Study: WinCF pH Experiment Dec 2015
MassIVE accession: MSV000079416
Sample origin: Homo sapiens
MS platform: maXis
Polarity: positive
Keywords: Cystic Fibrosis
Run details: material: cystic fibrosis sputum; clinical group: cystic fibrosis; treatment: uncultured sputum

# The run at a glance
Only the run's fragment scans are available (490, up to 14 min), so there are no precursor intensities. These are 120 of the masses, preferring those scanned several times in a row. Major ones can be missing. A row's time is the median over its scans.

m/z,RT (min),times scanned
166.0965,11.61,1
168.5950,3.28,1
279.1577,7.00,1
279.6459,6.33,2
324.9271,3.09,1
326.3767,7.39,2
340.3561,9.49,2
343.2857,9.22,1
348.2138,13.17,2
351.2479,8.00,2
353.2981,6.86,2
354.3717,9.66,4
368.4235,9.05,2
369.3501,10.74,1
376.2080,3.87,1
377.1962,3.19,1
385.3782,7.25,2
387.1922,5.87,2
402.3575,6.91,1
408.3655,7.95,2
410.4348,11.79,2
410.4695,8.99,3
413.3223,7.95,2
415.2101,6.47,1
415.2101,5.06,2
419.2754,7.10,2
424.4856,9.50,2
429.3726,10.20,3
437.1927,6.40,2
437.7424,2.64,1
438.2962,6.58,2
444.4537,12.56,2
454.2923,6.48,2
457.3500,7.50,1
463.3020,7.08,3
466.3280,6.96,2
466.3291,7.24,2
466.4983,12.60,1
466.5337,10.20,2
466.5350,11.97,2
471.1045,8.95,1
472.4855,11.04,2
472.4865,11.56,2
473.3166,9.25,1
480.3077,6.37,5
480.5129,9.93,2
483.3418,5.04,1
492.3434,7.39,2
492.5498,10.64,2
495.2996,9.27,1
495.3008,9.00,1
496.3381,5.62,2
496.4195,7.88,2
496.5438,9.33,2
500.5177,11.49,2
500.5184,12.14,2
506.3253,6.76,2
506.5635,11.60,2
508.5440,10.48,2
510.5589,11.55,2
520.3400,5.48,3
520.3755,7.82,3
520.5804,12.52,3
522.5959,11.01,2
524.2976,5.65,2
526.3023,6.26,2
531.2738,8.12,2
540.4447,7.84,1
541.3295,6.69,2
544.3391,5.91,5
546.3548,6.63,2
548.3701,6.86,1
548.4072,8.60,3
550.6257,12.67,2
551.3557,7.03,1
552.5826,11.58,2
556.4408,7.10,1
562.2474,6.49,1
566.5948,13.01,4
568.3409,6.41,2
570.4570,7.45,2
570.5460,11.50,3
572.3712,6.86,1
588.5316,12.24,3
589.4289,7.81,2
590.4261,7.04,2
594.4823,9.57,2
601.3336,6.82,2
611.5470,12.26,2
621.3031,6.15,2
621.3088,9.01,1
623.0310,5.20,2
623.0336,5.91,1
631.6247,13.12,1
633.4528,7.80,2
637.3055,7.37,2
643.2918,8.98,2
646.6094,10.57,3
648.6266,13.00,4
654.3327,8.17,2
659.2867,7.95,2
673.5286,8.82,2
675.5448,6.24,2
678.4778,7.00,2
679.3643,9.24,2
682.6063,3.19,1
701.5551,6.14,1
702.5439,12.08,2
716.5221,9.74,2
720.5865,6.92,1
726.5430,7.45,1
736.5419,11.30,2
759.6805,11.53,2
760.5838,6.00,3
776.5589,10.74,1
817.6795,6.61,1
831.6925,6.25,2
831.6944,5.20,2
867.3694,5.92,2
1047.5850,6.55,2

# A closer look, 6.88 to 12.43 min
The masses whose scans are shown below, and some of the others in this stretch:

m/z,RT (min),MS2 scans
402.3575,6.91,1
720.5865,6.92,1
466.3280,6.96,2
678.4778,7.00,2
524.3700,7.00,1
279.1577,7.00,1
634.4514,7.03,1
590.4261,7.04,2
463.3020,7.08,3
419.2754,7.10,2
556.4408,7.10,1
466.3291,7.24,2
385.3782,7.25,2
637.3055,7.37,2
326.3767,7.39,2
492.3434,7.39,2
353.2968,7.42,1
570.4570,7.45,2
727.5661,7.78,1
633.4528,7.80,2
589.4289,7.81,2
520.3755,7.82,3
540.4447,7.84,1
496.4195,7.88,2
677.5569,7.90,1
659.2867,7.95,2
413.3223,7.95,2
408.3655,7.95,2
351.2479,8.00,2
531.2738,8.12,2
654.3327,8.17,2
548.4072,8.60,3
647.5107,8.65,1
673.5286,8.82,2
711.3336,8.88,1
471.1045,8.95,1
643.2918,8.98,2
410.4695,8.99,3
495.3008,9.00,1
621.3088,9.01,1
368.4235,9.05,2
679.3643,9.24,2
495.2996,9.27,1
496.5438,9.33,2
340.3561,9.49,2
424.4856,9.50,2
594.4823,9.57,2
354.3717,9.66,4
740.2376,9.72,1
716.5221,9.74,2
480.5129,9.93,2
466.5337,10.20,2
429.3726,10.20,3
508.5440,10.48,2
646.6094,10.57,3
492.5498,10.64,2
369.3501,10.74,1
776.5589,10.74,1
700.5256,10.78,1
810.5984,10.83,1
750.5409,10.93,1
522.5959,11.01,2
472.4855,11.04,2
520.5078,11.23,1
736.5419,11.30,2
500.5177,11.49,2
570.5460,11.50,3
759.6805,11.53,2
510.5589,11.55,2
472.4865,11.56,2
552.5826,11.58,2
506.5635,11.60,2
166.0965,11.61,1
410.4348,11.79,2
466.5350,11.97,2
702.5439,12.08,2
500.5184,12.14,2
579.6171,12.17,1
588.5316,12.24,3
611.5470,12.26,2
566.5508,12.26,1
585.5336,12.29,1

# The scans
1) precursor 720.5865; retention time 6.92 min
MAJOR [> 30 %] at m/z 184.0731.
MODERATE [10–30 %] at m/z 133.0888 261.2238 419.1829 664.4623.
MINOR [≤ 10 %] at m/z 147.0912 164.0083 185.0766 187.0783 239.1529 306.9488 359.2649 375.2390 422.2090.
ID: Level 3: PC O-32:0 | C40H82NO7P | [M+H]+.

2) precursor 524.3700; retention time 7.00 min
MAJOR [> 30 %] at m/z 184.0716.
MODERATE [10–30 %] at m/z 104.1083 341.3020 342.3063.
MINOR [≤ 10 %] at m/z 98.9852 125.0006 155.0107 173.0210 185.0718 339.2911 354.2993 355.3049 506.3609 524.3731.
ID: C26H54NO7P, [M+H]+: LPC 18:0 or an isomer (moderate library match).
Annotated peaks:
341.3020 C21H41O3+
506.3609 C26H53NO6P+
524.3731 C26H55NO7P+ precursor

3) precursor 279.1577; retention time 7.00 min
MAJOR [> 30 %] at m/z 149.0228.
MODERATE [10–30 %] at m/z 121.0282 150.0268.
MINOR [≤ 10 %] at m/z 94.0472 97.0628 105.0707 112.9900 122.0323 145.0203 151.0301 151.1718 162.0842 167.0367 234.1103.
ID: Likely formula C16H22O4 ([M+H]+, ion C16H23O4+). (p = 0.90). Likely class: Benzene and substituted derivatives.
Candidates for C16H22O4 [M+H]+, with the chance of each:
Diisobutyl phthalate, CC(C)COC(=O)c1ccccc1C(=O)OCC(C)C: 0.10
Octyl hydrogen phthalate, CCCCCCCCOC(=O)c1ccccc1C(=O)O: 0.08
Dibutyl phthalate, CCCCOC(=O)c1ccccc1C(=O)OCCCC: 0.03
not listed: 0.79
Annotated peaks:
121.0282 C7H5O2+
149.0228 C8H5O3+

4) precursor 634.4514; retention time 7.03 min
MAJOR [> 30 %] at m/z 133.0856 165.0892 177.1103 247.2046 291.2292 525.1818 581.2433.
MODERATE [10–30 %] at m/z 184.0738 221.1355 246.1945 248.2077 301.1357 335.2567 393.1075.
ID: Ion formula C33H64NO10+; adduct and structure open. (p = 0.92).
Annotated peaks:
133.0856 C6H13O3+
165.0892 C10H13O2+
177.1103 C8H17O4+
247.2046 C17H27O+
291.2292 C19H31O2+
335.2567 C21H35O3+

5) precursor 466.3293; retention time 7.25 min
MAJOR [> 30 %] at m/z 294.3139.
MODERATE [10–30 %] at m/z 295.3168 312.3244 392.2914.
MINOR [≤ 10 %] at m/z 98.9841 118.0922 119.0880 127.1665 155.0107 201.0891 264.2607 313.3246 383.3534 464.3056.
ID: Likely formula C23H48NO6P ([M+H]+, ion C23H49NO6P+). (p = 0.94). Likely class: Glycerophospholipids.
Candidates for C23H48NO6P [M+H]+, with the chance of each:
CCCCCCCCC=CCCCCCCCCNCCOP(=O)(O)OCC(O)CO (in silico): 0.09
not listed: 0.91
Annotated peaks:
155.0107 C3H8O5P+
294.3139 C20H40N+
312.3244 C20H42NO+
392.2914 C20H43NO4P+

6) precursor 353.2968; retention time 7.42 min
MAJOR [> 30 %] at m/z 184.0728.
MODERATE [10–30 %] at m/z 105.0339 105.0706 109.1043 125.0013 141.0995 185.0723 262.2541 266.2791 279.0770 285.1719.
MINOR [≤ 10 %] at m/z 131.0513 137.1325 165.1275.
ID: Small ions: 137.1325 C10H17+, 105.0706 C8H9+. No formula scored well. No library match.

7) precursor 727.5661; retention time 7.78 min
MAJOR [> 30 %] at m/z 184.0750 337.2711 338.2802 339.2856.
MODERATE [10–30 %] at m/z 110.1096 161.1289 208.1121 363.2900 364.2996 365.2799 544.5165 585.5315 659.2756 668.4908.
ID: Ion formula probably C41H80N2O6P+. The call may need more than this one scan. (p = 0.63).
Annotated peaks:
161.1289 C7H17N2O2+
208.1121 C15H14N+
337.2711 C21H37O3+
338.2802 C17H41NO3P+
364.2996 C26H38N+

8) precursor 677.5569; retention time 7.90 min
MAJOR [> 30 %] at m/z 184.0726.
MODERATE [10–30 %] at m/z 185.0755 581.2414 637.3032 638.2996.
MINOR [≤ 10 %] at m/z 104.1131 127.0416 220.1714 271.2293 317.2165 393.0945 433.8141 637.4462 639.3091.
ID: Level 3: SM 32:0;O2 | C37H77N2O6P | [M+H]+.

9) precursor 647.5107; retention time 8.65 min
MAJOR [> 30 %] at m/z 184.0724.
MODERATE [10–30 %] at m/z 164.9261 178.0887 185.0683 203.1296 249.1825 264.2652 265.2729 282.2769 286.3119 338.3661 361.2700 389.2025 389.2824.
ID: sphingomyelin; SM 30:1;O2; C35H71N2O6P; [M+H]+.
Annotated peaks:
185.0683 C4H14N2O4P+
249.1825 C16H25O2+
282.2769 C18H36NO+
389.2824 C21H42O4P+

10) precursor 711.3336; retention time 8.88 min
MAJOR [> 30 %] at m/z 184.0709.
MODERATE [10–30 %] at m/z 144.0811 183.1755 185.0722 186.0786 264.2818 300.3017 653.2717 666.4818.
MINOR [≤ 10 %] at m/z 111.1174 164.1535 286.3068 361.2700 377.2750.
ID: Small ions: 144.0811 C10H10N+, 111.1174 C8H15+. No formula scored well. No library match.

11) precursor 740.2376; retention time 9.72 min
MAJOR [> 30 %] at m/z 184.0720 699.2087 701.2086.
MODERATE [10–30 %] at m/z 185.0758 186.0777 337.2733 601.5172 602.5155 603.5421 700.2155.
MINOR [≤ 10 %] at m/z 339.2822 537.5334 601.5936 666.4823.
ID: No formula scored well. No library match.

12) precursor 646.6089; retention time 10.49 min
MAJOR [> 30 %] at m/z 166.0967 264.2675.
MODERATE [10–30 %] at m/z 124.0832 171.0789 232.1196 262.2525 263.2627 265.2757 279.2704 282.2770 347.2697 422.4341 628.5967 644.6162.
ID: Level 3: Cer 18:1;O2/24:2 | C42H79NO3 | [M+H]+.
Annotated peaks:
171.0789 C12H11O+
262.2525 C18H32N+
264.2675 C18H34N+
282.2770 C18H36NO+
422.4341 C28H56NO+
628.5967 C42H78NO2+

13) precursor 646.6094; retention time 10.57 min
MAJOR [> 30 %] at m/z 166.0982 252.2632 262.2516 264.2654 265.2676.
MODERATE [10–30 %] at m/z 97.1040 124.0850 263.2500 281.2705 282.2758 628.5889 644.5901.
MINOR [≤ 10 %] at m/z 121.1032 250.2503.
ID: Level 3: Cer 42:3;O2 | C42H79NO3 | [M+H]+. Sum composition; the individual chains are not resolved.
Annotated peaks:
166.0982 C10H14O2+•
250.2503 C17H32N+
262.2516 C18H32N+

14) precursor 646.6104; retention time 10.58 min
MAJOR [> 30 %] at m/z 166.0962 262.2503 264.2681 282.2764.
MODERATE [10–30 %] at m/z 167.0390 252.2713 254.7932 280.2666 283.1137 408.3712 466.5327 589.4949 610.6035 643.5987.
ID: Cer 42:3;O2, C42H79NO3, [M+H]+; ceramide by its class-specific fragments.
Annotated peaks:
262.2503 C18H32N+
264.2681 C18H34N+
282.2764 C18H36NO+
466.5327 C32H68N+

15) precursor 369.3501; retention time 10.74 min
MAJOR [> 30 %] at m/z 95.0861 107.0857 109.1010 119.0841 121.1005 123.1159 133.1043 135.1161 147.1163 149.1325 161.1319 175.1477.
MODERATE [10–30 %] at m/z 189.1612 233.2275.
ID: Ion formula C27H45+; adduct and structure open. (p = 1.00). Likely class: Steroids and steroid derivatives.
Annotated peaks:
95.0861 C7H11+
107.0857 C8H11+
109.1010 C8H13+
119.0841 C9H11+
121.1005 C9H13+
123.1159 C9H15+
135.1161 C10H15+
147.1163 C11H15+
149.1325 C11H17+
161.1319 C12H17+
175.1477 C13H19+

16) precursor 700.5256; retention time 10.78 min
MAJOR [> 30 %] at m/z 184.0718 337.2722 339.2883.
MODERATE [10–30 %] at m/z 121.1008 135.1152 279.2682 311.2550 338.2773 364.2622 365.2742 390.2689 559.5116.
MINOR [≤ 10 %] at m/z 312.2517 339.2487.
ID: Ion formula probably C39H75NO7P+. (p = 0.63). Likely class: Glycerophospholipids.
Annotated peaks:
121.1008 C9H13+
135.1152 C10H15+
279.2682 C19H35O+
311.2550 C19H35O3+
312.2517 C18H34NO3+
337.2722 C21H37O3+
339.2883 C21H39O3+

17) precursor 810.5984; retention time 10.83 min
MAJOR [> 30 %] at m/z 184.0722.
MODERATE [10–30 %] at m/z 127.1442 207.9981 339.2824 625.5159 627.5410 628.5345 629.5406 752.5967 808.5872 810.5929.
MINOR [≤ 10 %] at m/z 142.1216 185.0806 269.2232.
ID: phosphatidylcholine; PC 38:4; C46H84NO8P; [M+H]+.
Annotated peaks:
142.1216 C8H16NO+
185.0806 C9H13O4+
810.5929 C46H85NO8P+ precursor

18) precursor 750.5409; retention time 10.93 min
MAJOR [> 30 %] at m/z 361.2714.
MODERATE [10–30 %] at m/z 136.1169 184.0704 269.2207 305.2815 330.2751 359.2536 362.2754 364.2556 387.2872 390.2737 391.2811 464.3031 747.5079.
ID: Ion formula C43H77NO7P+; adduct and structure open. (p = 0.99). Likely class: Glycerophospholipids.
Annotated peaks:
305.2815 C21H37O+
361.2714 C23H37O3+
387.2872 C25H39O3+
390.2737 C20H41NO4P+
391.2811 C24H39O4+
464.3031 C27H45O4P+•

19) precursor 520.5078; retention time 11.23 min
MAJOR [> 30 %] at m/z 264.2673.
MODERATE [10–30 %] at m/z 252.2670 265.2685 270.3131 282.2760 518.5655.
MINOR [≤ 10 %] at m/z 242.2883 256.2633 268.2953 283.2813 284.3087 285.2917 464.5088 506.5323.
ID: Cer 18:1;O2/16:0, C34H67NO3, [M+H-H2O]+; ceramide by its class-specific fragments.
Annotated peaks:
252.2670 C17H34N+
256.2633 C16H34NO+
264.2673 C18H34N+
270.3131 C18H40N+
282.2760 C18H36NO+

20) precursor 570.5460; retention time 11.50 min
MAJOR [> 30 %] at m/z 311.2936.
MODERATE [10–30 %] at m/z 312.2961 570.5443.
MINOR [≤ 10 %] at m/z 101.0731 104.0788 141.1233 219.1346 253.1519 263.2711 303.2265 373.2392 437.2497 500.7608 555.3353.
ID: Tentative formulas, best first: C35H72NO4+ 0.10. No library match.

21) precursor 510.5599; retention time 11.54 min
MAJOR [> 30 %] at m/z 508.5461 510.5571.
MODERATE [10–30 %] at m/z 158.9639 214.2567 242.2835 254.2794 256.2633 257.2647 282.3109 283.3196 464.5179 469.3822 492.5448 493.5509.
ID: Ion formula probably C34H72NO+. A better scan would help confirm this.

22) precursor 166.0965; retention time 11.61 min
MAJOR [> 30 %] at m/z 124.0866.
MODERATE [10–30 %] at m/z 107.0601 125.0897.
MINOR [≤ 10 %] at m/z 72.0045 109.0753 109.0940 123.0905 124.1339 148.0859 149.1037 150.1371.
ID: Likely formula C8H11N3O ([M+H]+, ion C8H12N3O+). (p = 0.95).
Candidates for C8H11N3O [M+H]+, with the chance of each:
N-(4,6-dimethylpyrimidin-2-yl)acetamide, CC(=O)Nc1nc(C)cc(C)n1: 0.19
not listed: 0.81
Annotated peaks:
107.0601 C6H7N2+
123.0905 C7H11N2+
124.0866 C6H10N3+
148.0859 C8H10N3+

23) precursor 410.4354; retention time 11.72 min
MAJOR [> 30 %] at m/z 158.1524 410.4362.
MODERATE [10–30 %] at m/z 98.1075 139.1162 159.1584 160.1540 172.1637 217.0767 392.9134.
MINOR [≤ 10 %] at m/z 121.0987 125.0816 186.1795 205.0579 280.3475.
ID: Ion formula probably C27H56NO+. A better scan would help confirm this. (p = 0.78).
Annotated peaks:
158.1524 C9H20NO+
410.4362 C27H56NO+ precursor

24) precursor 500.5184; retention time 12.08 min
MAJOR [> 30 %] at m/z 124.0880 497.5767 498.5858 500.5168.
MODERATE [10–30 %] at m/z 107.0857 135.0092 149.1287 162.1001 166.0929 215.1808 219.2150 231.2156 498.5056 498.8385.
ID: Small ions: 107.0857 C8H11+. No formula scored well. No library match.

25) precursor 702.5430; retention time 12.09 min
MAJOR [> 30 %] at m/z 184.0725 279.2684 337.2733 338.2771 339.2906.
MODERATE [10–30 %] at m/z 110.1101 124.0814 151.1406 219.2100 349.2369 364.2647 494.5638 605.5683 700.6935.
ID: Level 4: C39H77NO7P+.
Annotated peaks:
219.2100 C16H27+
279.2684 C19H35O+
337.2733 C21H37O3+
349.2369 C21H33O4+
364.2647 C25H34NO+
494.5638 C34H72N+

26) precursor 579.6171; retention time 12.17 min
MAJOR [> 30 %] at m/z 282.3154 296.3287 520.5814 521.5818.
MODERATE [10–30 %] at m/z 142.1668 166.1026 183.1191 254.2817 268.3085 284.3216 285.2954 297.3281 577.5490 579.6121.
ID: Tentative formulas, best first: C38H79N2O+ 0.18. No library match.

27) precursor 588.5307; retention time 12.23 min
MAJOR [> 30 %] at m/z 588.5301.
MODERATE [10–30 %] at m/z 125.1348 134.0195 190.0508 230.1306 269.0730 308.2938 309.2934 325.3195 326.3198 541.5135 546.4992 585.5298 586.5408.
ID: Ion formula probably C36H71NNaO3+. This ion alone may not settle the call.

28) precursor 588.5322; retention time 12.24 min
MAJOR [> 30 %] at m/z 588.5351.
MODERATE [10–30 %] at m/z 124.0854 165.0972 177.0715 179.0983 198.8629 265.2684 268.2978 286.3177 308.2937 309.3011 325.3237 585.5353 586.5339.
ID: Ion formula probably C36H71NNaO3+. This ion alone may not settle the call.

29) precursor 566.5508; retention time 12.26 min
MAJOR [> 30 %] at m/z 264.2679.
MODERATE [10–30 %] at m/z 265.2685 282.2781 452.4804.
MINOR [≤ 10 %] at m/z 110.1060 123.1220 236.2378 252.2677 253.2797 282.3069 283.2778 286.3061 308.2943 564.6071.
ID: Tentatively the lipid Cer 36:1;O2 (C36H71NO3, [M+H]+). (p = 0.58).
Annotated peaks:
236.2378 C16H30N+
252.2677 C17H34N+
264.2679 C18H34N+
282.2781 C18H36NO+
308.2943 C20H38NO+
452.4804 C30H62NO+

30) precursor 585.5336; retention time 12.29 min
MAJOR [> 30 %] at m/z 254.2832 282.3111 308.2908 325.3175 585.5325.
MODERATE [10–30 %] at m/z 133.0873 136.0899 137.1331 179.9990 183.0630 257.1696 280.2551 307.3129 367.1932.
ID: Ion formula probably C38H69N2O2+. A better scan would help confirm this. Some main peaks are unassigned, so the spectrum may be mixed.

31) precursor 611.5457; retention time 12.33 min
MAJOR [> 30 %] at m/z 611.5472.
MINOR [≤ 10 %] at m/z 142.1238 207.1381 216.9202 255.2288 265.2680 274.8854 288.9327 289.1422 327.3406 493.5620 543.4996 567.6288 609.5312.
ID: Ion formula probably C38H72N2NaO2+. This ion alone may not settle the call.

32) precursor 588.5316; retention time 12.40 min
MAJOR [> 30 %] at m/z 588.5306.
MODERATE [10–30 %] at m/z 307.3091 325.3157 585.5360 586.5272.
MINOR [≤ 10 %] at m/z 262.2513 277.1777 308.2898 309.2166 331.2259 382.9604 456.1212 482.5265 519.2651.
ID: Appears at about the same time as scan 29, and together they fit one molecule, C36H71NO3, as [M+H]+ there and [M+Na]+ here. So this ion is probably C36H71NNaO3+.

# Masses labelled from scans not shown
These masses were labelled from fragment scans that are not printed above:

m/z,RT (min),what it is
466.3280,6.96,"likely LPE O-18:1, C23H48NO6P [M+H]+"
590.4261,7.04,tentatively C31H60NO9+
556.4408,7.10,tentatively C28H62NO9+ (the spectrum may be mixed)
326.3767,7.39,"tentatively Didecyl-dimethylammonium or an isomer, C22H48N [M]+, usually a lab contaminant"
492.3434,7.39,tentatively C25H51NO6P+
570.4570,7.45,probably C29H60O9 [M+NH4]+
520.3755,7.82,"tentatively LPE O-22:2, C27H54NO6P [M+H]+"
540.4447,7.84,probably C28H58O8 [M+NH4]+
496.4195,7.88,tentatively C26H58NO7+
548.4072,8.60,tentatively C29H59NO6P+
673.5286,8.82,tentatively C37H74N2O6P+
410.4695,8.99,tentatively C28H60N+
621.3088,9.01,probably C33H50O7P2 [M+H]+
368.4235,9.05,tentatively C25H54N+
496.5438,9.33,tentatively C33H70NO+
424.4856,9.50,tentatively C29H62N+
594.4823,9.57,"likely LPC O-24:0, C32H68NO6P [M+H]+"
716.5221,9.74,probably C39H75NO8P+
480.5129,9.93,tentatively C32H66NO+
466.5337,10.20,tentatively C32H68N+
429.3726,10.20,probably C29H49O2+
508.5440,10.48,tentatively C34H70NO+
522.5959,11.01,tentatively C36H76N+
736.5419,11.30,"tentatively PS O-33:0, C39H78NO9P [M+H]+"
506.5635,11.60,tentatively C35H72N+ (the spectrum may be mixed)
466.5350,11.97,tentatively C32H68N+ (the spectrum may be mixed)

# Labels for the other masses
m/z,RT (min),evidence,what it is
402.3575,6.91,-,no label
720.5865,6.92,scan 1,"PC O-32:0, C40H82NO7P [M+H]+"
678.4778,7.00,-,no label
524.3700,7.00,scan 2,"tentatively LPC 18:0 or an isomer, C26H54NO7P [M+H]+"
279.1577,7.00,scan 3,probably C16H22O4 [M+H]+
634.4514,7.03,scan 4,C33H64NO10+
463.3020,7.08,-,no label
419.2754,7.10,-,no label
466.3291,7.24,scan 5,probably C23H48NO6P [M+H]+
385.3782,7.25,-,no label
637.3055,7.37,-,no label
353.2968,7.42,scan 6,no label
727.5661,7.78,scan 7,tentatively C41H80N2O6P+
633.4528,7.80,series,"probably a PEG-type polymer or detergent, one of a series with steps of C2H4O"
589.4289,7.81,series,"probably a PEG-type polymer or detergent, one of a series with steps of C2H4O"
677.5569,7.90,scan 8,"SM 32:0;O2, C37H77N2O6P [M+H]+"
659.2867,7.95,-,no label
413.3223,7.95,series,"probably a PEG-type polymer or detergent, one of a series with steps of C2H4O"
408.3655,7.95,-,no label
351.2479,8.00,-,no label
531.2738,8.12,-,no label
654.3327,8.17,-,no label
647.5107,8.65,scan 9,"SM 30:1;O2, C35H71N2O6P [M+H]+"
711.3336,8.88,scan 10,no label
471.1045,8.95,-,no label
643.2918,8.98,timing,probably [M+Na]+ of the molecule that gives 621.3088 (C33H50O7P2)
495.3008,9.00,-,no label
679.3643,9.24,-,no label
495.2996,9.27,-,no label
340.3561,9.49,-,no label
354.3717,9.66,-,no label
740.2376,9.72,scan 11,no label
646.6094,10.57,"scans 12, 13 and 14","Cer 18:1;O2/24:2, C42H79NO3 [M+H]+"
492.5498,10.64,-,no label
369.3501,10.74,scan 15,C27H45+
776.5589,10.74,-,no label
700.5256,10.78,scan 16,tentatively C39H75NO7P+
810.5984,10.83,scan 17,"PC 38:4, C46H84NO8P [M+H]+"
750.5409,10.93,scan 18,C43H77NO7P+
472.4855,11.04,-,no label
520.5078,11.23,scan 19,"Cer 18:1;O2/16:0, C34H67NO3 [M+H-H2O]+"
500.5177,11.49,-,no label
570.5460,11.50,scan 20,no label
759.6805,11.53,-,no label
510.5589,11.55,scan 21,tentatively C34H72NO+
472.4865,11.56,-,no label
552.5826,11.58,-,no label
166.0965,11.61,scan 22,probably C8H11N3O [M+H]+
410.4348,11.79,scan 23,tentatively C27H56NO+
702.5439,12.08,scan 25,C39H77NO7P+
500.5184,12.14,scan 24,no label
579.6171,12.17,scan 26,no label
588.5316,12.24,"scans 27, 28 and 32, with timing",probably [M+Na]+ of the molecule that gives 566.5508 (tentatively Cer 36:1;O2)
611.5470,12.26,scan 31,tentatively C38H72N2NaO2+
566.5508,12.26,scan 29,"tentatively Cer 36:1;O2, C36H71NO3 [M+H]+"
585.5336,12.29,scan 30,tentatively C38H69N2O2+ (the spectrum may be mixed)

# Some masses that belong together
- At 9.01 min, 2 masses probably come from one molecule, C33H50O7P2: 621.3088 [M+H]+ and 643.2918 [M+Na]+.
- At 12.26 min, 2 masses probably come from one molecule, tentatively Cer 36:1;O2 (C36H71NO3): 566.5508 [M+H]+ and 588.5316 [M+Na]+.